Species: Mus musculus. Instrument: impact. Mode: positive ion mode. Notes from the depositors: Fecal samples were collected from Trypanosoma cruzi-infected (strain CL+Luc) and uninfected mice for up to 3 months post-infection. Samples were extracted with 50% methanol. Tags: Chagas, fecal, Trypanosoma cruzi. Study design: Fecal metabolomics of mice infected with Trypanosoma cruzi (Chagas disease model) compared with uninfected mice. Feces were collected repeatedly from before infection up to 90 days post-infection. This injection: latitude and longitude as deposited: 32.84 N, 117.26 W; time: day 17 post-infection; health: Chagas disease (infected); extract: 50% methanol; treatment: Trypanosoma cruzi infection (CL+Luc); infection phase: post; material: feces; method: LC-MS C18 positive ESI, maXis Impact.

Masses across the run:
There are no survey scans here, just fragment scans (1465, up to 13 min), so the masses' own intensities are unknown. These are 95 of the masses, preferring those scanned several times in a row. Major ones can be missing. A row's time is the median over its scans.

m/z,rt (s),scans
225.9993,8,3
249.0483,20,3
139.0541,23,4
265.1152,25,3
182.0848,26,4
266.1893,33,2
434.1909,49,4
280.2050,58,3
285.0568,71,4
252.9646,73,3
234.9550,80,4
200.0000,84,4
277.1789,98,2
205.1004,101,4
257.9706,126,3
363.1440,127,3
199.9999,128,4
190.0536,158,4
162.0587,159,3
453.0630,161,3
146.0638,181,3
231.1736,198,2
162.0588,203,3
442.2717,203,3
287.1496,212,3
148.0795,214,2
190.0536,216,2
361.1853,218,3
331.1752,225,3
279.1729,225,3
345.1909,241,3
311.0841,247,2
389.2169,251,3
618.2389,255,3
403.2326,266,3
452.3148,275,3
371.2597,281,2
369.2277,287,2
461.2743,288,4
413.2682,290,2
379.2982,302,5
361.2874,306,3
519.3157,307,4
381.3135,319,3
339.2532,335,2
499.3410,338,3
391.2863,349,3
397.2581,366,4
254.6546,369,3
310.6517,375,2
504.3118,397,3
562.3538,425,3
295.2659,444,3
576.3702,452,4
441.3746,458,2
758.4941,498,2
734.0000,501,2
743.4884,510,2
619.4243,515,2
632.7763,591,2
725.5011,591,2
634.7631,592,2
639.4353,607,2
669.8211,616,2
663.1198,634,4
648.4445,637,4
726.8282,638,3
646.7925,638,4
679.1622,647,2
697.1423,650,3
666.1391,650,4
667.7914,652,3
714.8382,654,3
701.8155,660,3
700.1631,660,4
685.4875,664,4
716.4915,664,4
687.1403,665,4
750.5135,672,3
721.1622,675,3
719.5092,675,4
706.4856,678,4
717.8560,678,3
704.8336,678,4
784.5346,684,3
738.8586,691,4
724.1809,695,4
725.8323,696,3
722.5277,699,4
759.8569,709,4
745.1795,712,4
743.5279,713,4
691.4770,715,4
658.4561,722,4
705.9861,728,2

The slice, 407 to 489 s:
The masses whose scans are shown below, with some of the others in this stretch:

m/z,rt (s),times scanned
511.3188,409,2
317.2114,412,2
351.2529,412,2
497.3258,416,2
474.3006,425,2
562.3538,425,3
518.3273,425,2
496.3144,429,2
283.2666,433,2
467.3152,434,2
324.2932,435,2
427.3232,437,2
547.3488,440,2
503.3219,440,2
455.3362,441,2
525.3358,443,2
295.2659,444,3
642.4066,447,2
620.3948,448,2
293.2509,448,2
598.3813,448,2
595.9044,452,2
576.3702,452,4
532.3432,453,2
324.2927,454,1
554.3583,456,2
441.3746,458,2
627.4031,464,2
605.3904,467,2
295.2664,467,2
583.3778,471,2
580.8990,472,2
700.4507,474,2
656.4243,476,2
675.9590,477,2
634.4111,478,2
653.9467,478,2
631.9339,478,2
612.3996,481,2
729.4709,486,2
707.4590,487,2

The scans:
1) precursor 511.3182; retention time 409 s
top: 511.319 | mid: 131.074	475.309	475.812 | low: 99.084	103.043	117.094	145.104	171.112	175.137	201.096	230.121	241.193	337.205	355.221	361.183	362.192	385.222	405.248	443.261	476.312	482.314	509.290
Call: Best ion formula, uncertain: C26H49NaO6P+. This ion alone may not settle the call.

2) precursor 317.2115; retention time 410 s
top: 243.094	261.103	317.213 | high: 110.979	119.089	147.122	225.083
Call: Best ion formula, uncertain: C20H29O3+. This scan alone may not settle the call. Much of the strong signal is not assigned to this ion.

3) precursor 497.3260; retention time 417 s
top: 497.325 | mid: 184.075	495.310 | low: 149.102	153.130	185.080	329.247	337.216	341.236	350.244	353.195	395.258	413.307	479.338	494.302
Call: Candidate ion formulas, none certain: C26H45N2O7+ 0.09. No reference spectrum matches.

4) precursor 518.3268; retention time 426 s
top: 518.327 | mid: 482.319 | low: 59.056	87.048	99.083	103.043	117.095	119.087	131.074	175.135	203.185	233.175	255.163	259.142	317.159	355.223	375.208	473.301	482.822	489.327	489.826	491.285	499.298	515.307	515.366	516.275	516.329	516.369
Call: Best ion formula, uncertain: C26H49NO7P+. This scan alone may not settle the call.

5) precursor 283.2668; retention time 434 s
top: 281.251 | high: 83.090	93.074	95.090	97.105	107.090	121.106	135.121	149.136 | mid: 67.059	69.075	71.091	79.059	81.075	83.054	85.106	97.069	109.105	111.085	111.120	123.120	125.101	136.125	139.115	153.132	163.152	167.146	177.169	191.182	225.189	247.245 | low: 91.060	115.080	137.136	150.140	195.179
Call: Best ion formula, uncertain: C18H35O2+. Much of the strong signal is not assigned to this ion.

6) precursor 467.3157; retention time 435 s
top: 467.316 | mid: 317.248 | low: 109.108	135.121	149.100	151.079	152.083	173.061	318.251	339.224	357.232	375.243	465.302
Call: Best ion formula, uncertain: C28H44NaO4+. This scan alone may not settle the call.

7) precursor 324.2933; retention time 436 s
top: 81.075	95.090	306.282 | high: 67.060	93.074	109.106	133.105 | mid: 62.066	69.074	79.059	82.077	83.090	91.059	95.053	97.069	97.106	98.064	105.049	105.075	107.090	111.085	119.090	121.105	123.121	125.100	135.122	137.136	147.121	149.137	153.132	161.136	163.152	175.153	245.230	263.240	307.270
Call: Losses from the precursor: H2O to 306.282. Best ion formula, uncertain: C20H38NO2+. This scan alone may not settle the call. Much of the strong signal is not assigned to this ion.

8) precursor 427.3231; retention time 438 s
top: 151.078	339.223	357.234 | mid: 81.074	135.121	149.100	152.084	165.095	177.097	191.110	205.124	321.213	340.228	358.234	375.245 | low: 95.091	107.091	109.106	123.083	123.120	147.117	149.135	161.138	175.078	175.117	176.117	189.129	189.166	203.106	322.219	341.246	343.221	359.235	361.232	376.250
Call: Best ion formula, uncertain: C28H43O3+. Much of the strong signal is not assigned to this ion.

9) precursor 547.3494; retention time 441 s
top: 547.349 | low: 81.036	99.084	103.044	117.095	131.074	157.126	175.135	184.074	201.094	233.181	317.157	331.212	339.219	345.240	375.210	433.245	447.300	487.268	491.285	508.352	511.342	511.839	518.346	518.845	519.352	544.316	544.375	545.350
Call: Losses from the precursor: CO to 519.352, C4H8 to 491.285. No formula scored well. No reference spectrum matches.

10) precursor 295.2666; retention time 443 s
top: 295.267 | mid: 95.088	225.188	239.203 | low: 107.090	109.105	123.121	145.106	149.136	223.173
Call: Losses from the precursor: C4H8 to 239.203. Best ion formula, uncertain: C19H35O2+.

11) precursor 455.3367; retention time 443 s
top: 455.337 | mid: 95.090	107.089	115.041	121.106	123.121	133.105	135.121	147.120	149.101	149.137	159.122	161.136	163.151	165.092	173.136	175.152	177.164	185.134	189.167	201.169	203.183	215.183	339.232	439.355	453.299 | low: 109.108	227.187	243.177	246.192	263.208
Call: Ion formula C24H48NaO6+; adduct and structure open. This scan alone may not settle the call.

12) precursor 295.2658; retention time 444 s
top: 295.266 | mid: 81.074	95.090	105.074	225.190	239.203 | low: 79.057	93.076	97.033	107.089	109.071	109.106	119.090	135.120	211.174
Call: Losses from the precursor: C4H8 to 239.203. Best ion formula, uncertain: C19H35O2+. This scan alone may not settle the call.

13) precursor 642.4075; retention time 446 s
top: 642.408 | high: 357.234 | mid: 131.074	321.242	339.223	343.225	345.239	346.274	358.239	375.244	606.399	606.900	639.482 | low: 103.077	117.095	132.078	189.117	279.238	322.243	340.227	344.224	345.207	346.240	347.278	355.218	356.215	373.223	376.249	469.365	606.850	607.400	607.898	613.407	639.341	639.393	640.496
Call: Candidate ion formulas, none certain: C34H62NO6P2+ 0.10. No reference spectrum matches.

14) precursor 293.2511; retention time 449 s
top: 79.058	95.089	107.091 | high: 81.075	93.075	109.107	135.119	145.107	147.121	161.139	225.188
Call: Losses from the precursor: C5H8 to 225.188. Best ion formula, uncertain: C19H33O2+. This scan alone may not settle the call. Much of the strong signal is not assigned to this ion.

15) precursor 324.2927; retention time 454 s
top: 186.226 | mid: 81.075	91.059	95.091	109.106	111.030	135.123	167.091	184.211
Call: Best ion formula, uncertain: C20H38NO2+. This scan alone may not settle the call. Much of the strong signal is not assigned to this ion.

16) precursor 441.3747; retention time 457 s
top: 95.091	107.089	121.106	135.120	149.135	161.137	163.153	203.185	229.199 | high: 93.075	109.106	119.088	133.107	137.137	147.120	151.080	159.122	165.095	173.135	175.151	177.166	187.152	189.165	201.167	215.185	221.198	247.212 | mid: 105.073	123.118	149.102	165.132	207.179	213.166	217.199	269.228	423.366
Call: Losses from the precursor: H2O to 423.366. Ion formula C30H49O2+; adduct and structure open. This scan alone may not settle the call. Much of the strong signal is not assigned to this ion.

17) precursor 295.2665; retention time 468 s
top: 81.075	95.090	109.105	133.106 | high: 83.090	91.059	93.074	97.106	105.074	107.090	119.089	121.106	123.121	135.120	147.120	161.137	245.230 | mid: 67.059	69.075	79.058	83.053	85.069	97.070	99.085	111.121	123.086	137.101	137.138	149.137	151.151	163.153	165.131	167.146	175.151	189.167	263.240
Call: Losses from the precursor: CH4O to 263.240. Fragments: 263.240 C18H31O+, 245.230 C18H29+. Best ion formula, uncertain: C19H35O2+. Much of the strong signal is not assigned to this ion.

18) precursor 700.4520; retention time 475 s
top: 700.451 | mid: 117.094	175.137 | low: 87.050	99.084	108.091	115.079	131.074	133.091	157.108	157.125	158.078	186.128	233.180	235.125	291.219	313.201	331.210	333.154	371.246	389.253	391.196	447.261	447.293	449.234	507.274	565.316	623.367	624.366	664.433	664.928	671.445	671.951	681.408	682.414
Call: Losses from the precursor: 2 H2O to 664.433. No formula scored well. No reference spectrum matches.

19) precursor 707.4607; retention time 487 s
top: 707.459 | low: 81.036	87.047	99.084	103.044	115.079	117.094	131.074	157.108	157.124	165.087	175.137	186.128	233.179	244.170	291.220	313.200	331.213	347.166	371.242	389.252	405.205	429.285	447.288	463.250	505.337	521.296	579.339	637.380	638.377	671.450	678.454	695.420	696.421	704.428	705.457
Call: Best ion formula, uncertain: C34H68NaO13+. This scan alone may not settle the call.

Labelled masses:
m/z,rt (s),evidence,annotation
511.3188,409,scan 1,tentatively C26H49NaO6P+
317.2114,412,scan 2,tentatively C20H29O3+ (the spectrum may be mixed)
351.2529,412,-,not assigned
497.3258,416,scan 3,not assigned
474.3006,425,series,"probably a PEG-type polymer or detergent, one of a series 44.026 Da apart in neutral mass"
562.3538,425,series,"probably a PEG-type polymer or detergent, one of a series 44.026 Da apart in neutral mass"
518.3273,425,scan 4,"tentatively C26H49NO7P+, in a PEG-type series, so probably a contaminant"
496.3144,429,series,"probably a PEG-type polymer or detergent, one of a series 44.026 Da apart in neutral mass"
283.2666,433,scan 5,tentatively C18H35O2+ (the spectrum may be mixed)
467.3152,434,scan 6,tentatively C28H44NaO4+
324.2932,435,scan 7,tentatively C20H38NO2+ (the spectrum may be mixed)
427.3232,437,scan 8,tentatively C28H43O3+ (the spectrum may be mixed)
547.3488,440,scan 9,not assigned
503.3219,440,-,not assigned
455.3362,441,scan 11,probably C24H48NaO6+
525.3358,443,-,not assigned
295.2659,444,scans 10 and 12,tentatively C19H35O2+
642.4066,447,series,"probably a PEG-type polymer or detergent, one of a series 44.026 Da apart in neutral mass"
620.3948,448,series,"probably a PEG-type polymer or detergent, one of a series 44.026 Da apart in neutral mass"
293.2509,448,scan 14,tentatively C19H33O2+ (the spectrum may be mixed)
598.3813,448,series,"probably a PEG-type polymer or detergent, one of a series 44.026 Da apart in neutral mass"
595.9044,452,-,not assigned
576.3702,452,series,"probably a PEG-type polymer or detergent, one of a series 44.026 Da apart in neutral mass"
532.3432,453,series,"probably a PEG-type polymer or detergent, one of a series 44.026 Da apart in neutral mass"
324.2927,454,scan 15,tentatively C20H38NO2+ (the spectrum may be mixed)
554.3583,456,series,"probably a PEG-type polymer or detergent, one of a series 44.026 Da apart in neutral mass"
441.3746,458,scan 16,probably C30H49O2+ (the spectrum may be mixed)
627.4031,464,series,"probably a PEG-type polymer or detergent, one of a series 44.026 Da apart in neutral mass"
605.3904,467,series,"probably a PEG-type polymer or detergent, one of a series 44.026 Da apart in neutral mass"
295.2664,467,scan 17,tentatively C19H35O2+ (the spectrum may be mixed)
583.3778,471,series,"probably a PEG-type polymer or detergent, one of a series 44.026 Da apart in neutral mass"
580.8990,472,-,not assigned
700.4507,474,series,"probably a PEG-type polymer or detergent, one of a series 44.026 Da apart in neutral mass"
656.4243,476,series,"probably a PEG-type polymer or detergent, one of a series 44.026 Da apart in neutral mass"
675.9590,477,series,"probably a PEG-type polymer or detergent, one of a series 44.026 Da apart in neutral mass"
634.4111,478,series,"probably a PEG-type polymer or detergent, one of a series 44.026 Da apart in neutral mass"
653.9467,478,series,"probably a PEG-type polymer or detergent, one of a series 44.026 Da apart in neutral mass"
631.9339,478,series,"probably a PEG-type polymer or detergent, one of a series 44.026 Da apart in neutral mass"
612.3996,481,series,"probably a PEG-type polymer or detergent, one of a series 44.026 Da apart in neutral mass"
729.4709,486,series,"probably a PEG-type polymer or detergent, one of a series 44.026 Da apart in neutral mass"
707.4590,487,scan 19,"tentatively C34H68NaO13+, in a PEG-type series, so probably a contaminant"